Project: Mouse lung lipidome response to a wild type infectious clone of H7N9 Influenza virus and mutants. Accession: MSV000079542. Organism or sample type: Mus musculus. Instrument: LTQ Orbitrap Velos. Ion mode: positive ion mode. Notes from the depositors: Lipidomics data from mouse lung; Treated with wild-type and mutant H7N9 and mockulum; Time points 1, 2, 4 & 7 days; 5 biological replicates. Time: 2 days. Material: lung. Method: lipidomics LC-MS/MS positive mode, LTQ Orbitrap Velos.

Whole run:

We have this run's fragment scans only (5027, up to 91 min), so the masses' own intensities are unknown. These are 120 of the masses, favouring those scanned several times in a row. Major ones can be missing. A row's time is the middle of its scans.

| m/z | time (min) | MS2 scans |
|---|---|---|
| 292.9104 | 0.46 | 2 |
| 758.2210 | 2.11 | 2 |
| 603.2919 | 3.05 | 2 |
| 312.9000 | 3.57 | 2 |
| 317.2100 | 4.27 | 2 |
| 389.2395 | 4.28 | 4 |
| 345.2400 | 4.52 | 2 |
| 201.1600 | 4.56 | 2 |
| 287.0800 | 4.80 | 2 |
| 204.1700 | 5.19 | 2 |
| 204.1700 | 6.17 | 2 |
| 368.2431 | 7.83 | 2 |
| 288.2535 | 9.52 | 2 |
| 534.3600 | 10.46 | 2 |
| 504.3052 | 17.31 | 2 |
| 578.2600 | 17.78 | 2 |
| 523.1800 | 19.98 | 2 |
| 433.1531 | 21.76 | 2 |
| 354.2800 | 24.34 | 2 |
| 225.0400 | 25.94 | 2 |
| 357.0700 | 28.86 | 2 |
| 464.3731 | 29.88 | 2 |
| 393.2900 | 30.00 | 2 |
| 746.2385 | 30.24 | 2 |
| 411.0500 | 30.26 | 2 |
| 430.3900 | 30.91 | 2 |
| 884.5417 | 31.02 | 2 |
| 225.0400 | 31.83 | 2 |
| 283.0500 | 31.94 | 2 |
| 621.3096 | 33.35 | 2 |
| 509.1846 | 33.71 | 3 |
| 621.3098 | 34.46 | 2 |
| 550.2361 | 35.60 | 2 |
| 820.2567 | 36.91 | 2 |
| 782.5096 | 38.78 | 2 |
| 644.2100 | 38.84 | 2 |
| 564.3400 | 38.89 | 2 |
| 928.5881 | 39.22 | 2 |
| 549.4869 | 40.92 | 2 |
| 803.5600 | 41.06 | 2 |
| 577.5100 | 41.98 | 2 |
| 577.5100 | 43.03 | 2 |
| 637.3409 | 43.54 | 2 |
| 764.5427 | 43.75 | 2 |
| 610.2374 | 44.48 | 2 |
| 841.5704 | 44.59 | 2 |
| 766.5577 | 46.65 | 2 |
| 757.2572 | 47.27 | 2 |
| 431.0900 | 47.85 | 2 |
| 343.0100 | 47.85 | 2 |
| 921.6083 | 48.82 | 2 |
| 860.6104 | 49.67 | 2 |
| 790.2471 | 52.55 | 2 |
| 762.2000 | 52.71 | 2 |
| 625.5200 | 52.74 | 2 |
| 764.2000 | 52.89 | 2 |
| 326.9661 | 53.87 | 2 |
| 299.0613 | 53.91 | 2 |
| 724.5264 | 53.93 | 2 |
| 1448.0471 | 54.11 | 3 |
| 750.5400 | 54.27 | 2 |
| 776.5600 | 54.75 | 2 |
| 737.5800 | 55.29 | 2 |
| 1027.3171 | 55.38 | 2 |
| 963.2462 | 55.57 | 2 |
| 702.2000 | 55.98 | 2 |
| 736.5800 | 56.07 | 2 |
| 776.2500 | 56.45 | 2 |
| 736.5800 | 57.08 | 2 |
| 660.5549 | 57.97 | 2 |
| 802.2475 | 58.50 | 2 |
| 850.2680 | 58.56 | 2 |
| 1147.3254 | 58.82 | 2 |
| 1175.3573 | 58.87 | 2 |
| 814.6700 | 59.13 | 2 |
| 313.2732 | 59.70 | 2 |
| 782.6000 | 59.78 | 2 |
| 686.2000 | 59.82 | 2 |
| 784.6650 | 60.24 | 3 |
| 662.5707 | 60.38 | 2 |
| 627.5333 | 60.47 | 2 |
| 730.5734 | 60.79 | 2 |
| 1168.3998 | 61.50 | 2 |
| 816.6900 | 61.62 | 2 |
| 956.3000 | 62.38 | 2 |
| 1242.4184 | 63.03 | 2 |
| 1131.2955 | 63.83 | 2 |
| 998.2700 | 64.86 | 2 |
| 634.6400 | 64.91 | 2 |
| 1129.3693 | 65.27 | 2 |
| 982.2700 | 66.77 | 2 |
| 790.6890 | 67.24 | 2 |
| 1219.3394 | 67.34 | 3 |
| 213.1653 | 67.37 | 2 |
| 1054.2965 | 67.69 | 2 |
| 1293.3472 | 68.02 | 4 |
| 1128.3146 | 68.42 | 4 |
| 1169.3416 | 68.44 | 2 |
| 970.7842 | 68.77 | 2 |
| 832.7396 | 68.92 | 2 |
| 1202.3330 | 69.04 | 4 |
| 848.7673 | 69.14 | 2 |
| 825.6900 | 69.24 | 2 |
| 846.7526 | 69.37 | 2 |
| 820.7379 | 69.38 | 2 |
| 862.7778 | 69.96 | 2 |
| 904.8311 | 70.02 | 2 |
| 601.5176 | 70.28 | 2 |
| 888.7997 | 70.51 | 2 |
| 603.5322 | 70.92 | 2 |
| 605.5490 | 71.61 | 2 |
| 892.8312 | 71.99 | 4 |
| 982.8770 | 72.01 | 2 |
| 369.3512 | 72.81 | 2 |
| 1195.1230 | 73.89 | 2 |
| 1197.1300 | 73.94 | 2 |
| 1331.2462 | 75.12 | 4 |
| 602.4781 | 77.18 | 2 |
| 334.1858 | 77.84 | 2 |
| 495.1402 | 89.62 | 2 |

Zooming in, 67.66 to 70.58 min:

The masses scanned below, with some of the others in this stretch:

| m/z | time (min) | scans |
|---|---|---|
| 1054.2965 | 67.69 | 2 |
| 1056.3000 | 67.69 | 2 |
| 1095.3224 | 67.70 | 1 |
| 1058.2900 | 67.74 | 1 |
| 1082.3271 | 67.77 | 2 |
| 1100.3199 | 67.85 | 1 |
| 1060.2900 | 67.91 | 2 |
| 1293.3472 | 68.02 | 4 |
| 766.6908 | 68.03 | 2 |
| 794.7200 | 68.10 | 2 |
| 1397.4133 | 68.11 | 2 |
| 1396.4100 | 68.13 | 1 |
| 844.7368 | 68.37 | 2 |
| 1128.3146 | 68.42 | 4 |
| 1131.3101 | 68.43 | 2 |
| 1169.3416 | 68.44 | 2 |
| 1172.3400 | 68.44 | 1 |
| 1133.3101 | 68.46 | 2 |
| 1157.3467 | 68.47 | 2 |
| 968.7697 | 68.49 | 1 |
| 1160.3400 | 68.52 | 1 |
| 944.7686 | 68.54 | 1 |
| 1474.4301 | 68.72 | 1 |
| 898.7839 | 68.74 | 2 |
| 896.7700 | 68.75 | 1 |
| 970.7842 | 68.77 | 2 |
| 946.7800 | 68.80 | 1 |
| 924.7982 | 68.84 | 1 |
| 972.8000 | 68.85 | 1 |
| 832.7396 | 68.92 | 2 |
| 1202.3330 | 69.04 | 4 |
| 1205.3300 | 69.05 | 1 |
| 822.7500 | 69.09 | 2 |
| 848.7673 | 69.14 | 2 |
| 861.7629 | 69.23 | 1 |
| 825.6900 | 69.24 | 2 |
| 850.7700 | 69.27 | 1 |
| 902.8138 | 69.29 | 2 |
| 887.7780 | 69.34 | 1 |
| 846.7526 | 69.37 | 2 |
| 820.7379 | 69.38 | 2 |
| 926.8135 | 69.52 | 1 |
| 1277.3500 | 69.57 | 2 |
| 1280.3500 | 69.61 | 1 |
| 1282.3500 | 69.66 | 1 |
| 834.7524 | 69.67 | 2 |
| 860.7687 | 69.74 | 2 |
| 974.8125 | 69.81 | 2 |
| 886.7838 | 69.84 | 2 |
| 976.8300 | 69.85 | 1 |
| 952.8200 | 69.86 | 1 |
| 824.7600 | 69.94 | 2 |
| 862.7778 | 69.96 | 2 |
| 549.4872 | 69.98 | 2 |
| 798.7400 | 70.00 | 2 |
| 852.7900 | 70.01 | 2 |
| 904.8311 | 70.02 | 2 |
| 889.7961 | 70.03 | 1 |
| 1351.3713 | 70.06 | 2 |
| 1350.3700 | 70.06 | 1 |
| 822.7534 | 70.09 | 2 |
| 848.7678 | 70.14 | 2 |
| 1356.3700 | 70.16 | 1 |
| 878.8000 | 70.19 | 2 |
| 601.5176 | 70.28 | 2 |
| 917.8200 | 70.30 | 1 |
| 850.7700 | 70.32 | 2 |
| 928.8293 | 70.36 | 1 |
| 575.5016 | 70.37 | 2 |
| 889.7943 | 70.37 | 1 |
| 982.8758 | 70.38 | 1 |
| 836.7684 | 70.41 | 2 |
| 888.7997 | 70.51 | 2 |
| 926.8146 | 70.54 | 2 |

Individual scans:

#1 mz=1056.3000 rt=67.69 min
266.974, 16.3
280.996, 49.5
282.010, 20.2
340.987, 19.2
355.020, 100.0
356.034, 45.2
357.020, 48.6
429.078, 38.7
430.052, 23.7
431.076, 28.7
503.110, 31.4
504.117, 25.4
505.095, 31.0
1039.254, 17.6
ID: Likely siloxane background ion. This scan alone may not settle the call.

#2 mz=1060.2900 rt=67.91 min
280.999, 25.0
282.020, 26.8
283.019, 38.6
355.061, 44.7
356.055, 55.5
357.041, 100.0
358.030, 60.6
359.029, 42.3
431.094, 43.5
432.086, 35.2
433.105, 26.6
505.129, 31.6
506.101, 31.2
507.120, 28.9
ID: Tentative composition C48H54NO26+.
Assigned peaks:
m/z 359.029 C16H9NO9+•
m/z 432.086 C27H14NO5+
m/z 433.105 C28H17O5+
m/z 505.129 C31H21O7+
m/z 507.120 C16H27O18+

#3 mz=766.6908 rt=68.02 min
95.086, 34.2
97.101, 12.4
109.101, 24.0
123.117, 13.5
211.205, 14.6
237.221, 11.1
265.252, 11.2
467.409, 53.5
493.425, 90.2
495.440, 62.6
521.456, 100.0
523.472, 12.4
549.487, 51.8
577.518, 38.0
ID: triacylglycerol; TG 44:1; C47H88O6; [M+NH4]+.
Assigned peaks:
m/z 95.086 C7H11+
m/z 97.101 C7H13+
m/z 109.101 C8H13+
m/z 123.117 C9H15+
m/z 211.205 C14H27O+
m/z 237.221 C16H29O+
m/z 265.252 C18H33O+
m/z 467.409 C29H55O4+
m/z 493.425 C31H57O4+
m/z 495.440 C31H59O4+
m/z 521.456 C33H61O4+
m/z 523.472 C33H63O4+
m/z 549.487 C35H65O4+
m/z 577.518 C37H69O4+

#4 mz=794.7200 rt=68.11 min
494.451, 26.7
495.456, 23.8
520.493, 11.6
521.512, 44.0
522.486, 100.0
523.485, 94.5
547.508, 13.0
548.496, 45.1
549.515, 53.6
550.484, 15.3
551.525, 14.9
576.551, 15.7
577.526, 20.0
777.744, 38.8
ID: Tentative composition C49H96NO6+.

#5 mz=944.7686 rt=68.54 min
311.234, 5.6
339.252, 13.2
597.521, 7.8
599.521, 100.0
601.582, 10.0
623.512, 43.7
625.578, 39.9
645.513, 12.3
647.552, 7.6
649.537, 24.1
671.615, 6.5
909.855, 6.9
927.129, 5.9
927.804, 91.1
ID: Ion formula C61H102NO6+; adduct and structure open.
Assigned peaks:
m/z 339.252 C20H35O4+
m/z 599.521 C43H67O+
m/z 623.512 C37H69NO6+•
m/z 625.578 C39H77O5+
m/z 645.513 C43H67NO3+•
m/z 671.615 C48H79O+

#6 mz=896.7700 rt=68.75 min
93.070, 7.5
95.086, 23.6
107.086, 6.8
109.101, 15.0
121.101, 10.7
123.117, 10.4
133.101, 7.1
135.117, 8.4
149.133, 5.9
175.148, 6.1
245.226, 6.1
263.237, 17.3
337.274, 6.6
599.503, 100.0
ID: Level 3: TG 54:6 | C57H98O6 | [M+NH4]+. Sum composition; the individual chains are not resolved.
Assigned peaks:
m/z 93.070 C7H9+
m/z 95.086 C7H11+
m/z 107.086 C8H11+
m/z 109.101 C8H13+
m/z 121.101 C9H13+
m/z 123.117 C9H15+
m/z 133.101 C10H13+
m/z 135.117 C10H15+
m/z 149.133 C11H17+
m/z 175.148 C13H19+
m/z 245.226 C18H29+
m/z 263.237 C18H31O+
m/z 337.274 C21H37O3+
m/z 599.503 C39H67O4+

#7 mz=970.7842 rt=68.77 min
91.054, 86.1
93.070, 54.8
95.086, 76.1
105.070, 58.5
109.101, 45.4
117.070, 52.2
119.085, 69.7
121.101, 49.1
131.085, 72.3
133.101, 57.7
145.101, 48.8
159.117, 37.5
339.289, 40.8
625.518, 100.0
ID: [M+NH4]+ of TG 60:11, C63H100O6 (rule-based lipid annotation). Sum composition; the individual chains are not resolved.
Assigned peaks:
m/z 91.054 C7H7+
m/z 93.070 C7H9+
m/z 95.086 C7H11+
m/z 105.070 C8H9+
m/z 109.101 C8H13+
m/z 117.070 C9H9+
m/z 119.085 C9H11+
m/z 121.101 C9H13+
m/z 131.085 C10H11+
m/z 133.101 C10H13+
m/z 145.101 C11H13+
m/z 159.117 C12H15+
m/z 339.289 C21H39O3+
m/z 625.518 C41H69O4+

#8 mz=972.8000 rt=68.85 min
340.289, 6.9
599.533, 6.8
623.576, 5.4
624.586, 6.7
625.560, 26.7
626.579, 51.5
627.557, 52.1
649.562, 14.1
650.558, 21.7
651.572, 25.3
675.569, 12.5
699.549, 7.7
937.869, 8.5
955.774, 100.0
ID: Ion formula C63H106NO6+; adduct and structure open.
Assigned peaks:
m/z 623.576 C43H75O2+
m/z 625.560 C45H71N+•
m/z 626.579 C46H74+•
m/z 627.557 C38H75O6+
m/z 649.562 C40H75NO5+•
m/z 651.572 C44H75O3+
m/z 675.569 C46H75O3+
m/z 955.774 C63H103O6+ (loss of NH3)

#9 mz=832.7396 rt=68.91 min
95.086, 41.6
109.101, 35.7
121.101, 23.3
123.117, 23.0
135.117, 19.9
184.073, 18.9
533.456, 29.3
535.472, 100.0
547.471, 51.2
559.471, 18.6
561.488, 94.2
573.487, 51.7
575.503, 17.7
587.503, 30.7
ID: Level 3: TG 49:3 | C52H94O6 | [M+NH4]+. Only the total of carbons and double bonds is known.
Assigned peaks:
m/z 95.086 C7H11+
m/z 109.101 C8H13+
m/z 121.101 C9H13+
m/z 123.117 C9H15+
m/z 135.117 C10H15+
m/z 533.456 C34H61O4+
m/z 535.472 C34H63O4+
m/z 547.471 C35H63O4+
m/z 559.471 C36H63O4+
m/z 561.488 C36H65O4+
m/z 573.487 C37H65O4+
m/z 575.503 C37H67O4+
m/z 587.503 C38H67O4+

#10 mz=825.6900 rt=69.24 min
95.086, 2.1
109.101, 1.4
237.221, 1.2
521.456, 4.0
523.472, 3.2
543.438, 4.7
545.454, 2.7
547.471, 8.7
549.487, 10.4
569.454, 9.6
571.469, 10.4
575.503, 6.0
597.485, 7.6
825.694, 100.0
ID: Ion C51H94NaO6+, likely [M+Na]+ of C51H94O6; structure open.
Assigned peaks:
m/z 95.086 C7H11+
m/z 109.101 C8H13+
m/z 237.221 C16H29O+
m/z 543.438 C33H60NaO4+
m/z 545.454 C33H62NaO4+
m/z 569.454 C35H62NaO4+
m/z 571.469 C35H64NaO4+
m/z 597.485 C37H66NaO4+
m/z 825.694 precursor

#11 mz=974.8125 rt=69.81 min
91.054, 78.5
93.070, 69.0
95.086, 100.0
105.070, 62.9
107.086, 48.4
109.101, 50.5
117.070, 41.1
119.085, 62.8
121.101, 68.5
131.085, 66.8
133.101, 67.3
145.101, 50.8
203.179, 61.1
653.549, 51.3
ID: Lipid: TG 60:9 (C63H104O6, [M+NH4]+).
Assigned peaks:
m/z 91.054 C7H7+
m/z 93.070 C7H9+
m/z 95.086 C7H11+
m/z 105.070 C8H9+
m/z 107.086 C8H11+
m/z 109.101 C8H13+
m/z 117.070 C9H9+
m/z 119.085 C9H11+
m/z 121.101 C9H13+
m/z 131.085 C10H11+
m/z 133.101 C10H13+
m/z 145.101 C11H13+
m/z 203.179 C15H23+
m/z 653.549 C43H73O4+

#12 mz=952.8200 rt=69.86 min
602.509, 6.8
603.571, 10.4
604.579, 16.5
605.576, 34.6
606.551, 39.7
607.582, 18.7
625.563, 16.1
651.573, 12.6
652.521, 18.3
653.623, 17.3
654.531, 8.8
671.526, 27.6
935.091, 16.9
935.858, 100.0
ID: Tentative composition C61H108NO6+. What was isolated is the M+2 isotope of that ion.

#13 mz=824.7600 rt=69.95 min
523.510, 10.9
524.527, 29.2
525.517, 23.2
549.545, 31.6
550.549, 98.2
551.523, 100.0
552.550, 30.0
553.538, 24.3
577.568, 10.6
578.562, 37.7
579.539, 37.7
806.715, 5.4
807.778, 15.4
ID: Tentative composition C51H100NO6+. What was isolated is the M+2 isotope of that ion.

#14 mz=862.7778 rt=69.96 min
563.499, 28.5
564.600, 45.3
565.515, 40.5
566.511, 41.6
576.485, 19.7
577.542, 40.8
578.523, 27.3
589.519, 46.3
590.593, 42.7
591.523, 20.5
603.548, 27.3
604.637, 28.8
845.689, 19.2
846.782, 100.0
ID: Tentative composition C54H102NO6+. What was isolated is the M+2 isotope of that ion.

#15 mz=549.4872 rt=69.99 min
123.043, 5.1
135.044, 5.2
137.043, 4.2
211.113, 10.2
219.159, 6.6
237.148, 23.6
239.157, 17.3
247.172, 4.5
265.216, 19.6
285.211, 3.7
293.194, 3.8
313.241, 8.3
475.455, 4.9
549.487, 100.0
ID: Ion formula C35H65O4+; adduct and structure open. This scan alone may not settle the call.

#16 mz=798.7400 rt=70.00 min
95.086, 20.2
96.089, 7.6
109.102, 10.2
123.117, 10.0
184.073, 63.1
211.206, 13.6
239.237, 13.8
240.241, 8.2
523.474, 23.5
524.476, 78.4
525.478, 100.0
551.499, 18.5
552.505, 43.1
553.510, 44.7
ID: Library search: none. No confident formula. Fragments with one fitting formula: 123.117 C9H15+, 109.102 C8H13+, 95.086 C7H11+.

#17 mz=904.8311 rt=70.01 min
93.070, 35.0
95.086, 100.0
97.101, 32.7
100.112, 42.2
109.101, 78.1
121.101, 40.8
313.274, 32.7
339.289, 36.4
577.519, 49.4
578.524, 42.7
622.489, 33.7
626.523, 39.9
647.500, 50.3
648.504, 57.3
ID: Tentative composition C57H110NO6+. This scan alone may not settle the call.
Assigned peaks:
m/z 93.070 C7H9+
m/z 95.086 C7H11+
m/z 97.101 C7H13+
m/z 109.101 C8H13+
m/z 121.101 C9H13+
m/z 313.274 C19H37O3+
m/z 339.289 C21H39O3+
m/z 577.519 C37H69O4+

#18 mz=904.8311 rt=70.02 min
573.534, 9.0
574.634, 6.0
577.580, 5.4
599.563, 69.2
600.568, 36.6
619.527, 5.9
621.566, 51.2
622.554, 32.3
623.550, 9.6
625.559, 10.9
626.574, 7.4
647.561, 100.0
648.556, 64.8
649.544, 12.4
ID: Tentative composition C57H110NO6+.
Assigned peaks:
m/z 599.563 C37H75O5+
m/z 619.527 C39H71O5+
m/z 626.574 C38H76NO5+
m/z 647.561 C41H75O5+
m/z 648.556 C40H74NO5+

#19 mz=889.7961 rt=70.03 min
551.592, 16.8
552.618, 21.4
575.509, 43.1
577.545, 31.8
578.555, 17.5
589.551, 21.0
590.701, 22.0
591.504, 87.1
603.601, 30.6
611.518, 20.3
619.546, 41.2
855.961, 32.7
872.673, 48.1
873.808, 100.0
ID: Tentative composition C55H105N2O6+. Another ion of the same compound would help confirm this.

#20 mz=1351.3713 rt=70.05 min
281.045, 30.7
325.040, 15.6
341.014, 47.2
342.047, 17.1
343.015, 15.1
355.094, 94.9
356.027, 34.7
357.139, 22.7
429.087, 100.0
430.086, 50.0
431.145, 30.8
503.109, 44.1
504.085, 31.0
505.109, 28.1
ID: Likely siloxane background ion. This scan alone may not settle the call.

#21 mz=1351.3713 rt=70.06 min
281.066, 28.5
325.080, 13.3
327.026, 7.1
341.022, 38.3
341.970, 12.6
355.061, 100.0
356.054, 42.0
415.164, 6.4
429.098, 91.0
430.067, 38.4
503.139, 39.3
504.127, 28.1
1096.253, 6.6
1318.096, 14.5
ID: Likely siloxane background ion. This scan alone may not settle the call.

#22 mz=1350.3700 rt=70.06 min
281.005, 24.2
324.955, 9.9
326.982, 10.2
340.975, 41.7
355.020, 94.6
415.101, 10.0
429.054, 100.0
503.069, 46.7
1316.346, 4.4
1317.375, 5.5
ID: Likely siloxane background ion. This scan alone may not settle the call.

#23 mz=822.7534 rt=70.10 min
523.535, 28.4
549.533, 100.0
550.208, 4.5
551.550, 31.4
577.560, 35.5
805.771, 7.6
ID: Tentative composition C51H100NO6+.

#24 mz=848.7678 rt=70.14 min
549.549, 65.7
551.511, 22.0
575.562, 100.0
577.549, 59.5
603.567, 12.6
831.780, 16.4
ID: Tentative composition C53H102NO6+.

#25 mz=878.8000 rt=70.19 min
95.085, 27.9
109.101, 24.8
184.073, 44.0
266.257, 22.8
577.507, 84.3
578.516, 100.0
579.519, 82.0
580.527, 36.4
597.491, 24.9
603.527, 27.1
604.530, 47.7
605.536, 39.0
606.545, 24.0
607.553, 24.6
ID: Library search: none. No confident formula. Fragments with one fitting formula: 109.101 C8H13+, 95.085 C7H11+.

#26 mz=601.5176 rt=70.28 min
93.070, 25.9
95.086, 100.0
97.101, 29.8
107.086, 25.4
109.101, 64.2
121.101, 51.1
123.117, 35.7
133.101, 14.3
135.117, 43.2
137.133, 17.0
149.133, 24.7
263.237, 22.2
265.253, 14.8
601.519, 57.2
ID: Tentative composition C39H69O4+.
Assigned peaks:
m/z 93.070 C7H9+
m/z 95.086 C7H11+
m/z 97.101 C7H13+
m/z 107.086 C8H11+
m/z 109.101 C8H13+
m/z 121.101 C9H13+
m/z 123.117 C9H15+
m/z 133.101 C10H13+
m/z 135.117 C10H15+
m/z 137.133 C10H17+
m/z 149.133 C11H17+
m/z 263.237 C18H31O+
m/z 265.253 C18H33O+
m/z 601.519 precursor

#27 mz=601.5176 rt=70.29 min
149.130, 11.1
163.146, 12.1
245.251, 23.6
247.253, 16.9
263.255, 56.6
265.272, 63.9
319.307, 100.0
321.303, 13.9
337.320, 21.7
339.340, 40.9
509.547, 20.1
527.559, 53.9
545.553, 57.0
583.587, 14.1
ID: Tentative composition C39H69O4+. This scan alone may not settle the call. Some main peaks are unassigned, so the spectrum may be mixed.

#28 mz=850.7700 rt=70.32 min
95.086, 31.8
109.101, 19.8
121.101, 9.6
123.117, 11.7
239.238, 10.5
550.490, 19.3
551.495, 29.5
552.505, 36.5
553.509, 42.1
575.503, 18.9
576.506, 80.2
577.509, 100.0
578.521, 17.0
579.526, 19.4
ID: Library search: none. No confident formula. Fragments with one fitting formula: 123.117 C9H15+, 121.101 C9H13+, 109.101 C8H13+, 95.086 C7H11+.

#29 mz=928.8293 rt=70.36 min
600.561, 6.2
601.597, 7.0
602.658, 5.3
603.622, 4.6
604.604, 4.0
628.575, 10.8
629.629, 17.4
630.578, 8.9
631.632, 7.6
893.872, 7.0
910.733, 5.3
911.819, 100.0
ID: Tentative composition C59H110NO6+. Some main peaks are unassigned, so the spectrum may be mixed.

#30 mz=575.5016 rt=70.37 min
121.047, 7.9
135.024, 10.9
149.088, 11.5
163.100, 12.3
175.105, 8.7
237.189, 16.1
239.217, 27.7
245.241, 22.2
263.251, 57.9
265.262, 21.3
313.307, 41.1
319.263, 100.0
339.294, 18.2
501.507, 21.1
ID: Tentative composition C37H67O4+.

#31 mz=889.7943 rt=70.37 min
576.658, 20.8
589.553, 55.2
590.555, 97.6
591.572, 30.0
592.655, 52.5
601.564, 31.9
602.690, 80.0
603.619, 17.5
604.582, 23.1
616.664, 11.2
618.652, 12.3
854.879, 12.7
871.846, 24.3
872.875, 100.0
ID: Tentative composition C55H105N2O6+. Another ion of the same compound would help confirm this.

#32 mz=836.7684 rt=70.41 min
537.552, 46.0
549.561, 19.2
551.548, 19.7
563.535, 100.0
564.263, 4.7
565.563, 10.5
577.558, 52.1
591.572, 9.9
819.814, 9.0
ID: Ion formula C52H102NO6+; adduct and structure open. This scan alone may not settle the call.

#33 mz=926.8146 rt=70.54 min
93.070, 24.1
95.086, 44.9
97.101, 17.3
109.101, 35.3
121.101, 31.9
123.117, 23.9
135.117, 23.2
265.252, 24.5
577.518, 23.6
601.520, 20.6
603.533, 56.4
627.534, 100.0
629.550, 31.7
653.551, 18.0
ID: Lipid: TG 56:5 (C59H104O6, [M+NH4]+). Only the total of carbons and double bonds is known.
Assigned peaks:
m/z 93.070 C7H9+
m/z 95.086 C7H11+
m/z 97.101 C7H13+
m/z 109.101 C8H13+
m/z 121.101 C9H13+
m/z 123.117 C9H15+
m/z 135.117 C10H15+
m/z 265.252 C18H33O+
m/z 577.518 C37H69O4+
m/z 601.520 C39H69O4+
m/z 603.533 C39H71O4+
m/z 627.534 C41H71O4+
m/z 629.550 C41H73O4+
m/z 653.551 C43H73O4+

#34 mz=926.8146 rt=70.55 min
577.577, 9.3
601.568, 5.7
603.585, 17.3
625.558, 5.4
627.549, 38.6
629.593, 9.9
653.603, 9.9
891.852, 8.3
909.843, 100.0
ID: Ion formula C59H108NO6+; adduct and structure open. This scan alone may not settle the call. Some main peaks are unassigned, so the spectrum may be mixed.

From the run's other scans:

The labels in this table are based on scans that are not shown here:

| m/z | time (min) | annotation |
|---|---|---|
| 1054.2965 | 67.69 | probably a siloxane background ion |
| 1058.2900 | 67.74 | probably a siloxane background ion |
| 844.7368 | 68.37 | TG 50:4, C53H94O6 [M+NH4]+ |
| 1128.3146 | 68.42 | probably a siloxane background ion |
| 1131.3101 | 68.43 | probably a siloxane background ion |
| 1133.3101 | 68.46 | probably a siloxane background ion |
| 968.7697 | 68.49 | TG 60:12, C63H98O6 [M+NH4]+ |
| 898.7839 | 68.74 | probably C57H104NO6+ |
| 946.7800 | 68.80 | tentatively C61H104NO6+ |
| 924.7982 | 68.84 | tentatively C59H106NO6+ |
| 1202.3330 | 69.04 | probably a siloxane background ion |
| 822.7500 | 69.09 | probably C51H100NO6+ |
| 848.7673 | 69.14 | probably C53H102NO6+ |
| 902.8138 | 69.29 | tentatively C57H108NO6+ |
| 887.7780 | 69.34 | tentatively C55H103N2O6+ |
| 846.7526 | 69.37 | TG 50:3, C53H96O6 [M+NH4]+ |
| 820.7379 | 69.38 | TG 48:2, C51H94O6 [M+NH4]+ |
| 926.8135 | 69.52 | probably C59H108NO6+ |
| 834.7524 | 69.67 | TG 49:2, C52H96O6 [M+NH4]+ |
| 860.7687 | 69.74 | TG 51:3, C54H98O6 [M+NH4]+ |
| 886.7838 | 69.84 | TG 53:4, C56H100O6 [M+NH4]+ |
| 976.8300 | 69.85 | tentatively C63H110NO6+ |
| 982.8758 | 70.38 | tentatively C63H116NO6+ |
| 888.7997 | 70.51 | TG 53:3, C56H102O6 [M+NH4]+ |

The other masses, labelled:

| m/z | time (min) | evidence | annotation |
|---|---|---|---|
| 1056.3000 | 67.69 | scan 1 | probably a siloxane background ion |
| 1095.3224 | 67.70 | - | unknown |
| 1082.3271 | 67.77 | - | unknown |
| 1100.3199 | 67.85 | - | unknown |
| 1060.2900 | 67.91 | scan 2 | tentatively C48H54NO26+ |
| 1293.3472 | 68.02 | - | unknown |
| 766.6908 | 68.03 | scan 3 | TG 44:1, C47H88O6 [M+NH4]+ |
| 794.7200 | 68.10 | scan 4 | tentatively C49H96NO6+ |
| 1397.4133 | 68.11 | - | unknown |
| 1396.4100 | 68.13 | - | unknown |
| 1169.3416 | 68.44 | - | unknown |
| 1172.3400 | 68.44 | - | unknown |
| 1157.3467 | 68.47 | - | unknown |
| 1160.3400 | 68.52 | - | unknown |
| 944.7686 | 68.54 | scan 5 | C61H102NO6+ |
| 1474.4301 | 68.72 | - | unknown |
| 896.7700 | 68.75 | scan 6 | TG 54:6, C57H98O6 [M+NH4]+ |
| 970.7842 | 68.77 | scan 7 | TG 60:11, C63H100O6 [M+NH4]+ |
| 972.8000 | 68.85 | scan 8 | C63H106NO6+ |
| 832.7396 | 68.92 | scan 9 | TG 49:3, C52H94O6 [M+NH4]+ |
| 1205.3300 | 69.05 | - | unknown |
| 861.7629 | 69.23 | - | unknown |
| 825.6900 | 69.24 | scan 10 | probably C51H94O6 [M+Na]+ |
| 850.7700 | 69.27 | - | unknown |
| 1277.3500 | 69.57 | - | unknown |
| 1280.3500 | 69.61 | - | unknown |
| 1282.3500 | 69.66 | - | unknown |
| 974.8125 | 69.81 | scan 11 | TG 60:9, C63H104O6 [M+NH4]+ |
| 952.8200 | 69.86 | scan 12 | perhaps an isotope peak of C61H108NO6+ |
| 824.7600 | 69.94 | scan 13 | perhaps an isotope peak of C51H100NO6+ |
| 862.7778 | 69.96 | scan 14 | perhaps an isotope peak of C54H102NO6+ |
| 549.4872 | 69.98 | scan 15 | probably C35H65O4+ |
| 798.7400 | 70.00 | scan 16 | unknown |
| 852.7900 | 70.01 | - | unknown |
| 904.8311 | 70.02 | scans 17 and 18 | tentatively C57H110NO6+ |
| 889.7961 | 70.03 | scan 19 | tentatively C55H105N2O6+ |
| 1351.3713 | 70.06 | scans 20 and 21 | probably a siloxane background ion |
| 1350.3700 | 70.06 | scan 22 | probably a siloxane background ion |
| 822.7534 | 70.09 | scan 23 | tentatively C51H100NO6+ |
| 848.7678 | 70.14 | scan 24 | tentatively C53H102NO6+ |
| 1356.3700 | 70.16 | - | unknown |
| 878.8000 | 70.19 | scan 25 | unknown |
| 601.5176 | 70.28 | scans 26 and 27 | tentatively C39H69O4+ |
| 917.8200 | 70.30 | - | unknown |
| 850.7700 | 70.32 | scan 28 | unknown |
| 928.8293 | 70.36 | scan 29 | tentatively C59H110NO6+ (the spectrum may be mixed) |
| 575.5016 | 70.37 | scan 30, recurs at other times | tentatively C37H67O4+ (perhaps background, or a peak's tail) |
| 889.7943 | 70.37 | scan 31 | tentatively C55H105N2O6+ |
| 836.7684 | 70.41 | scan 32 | probably C52H102NO6+ |
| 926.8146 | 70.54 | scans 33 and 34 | TG 56:5, C59H104O6 [M+NH4]+ |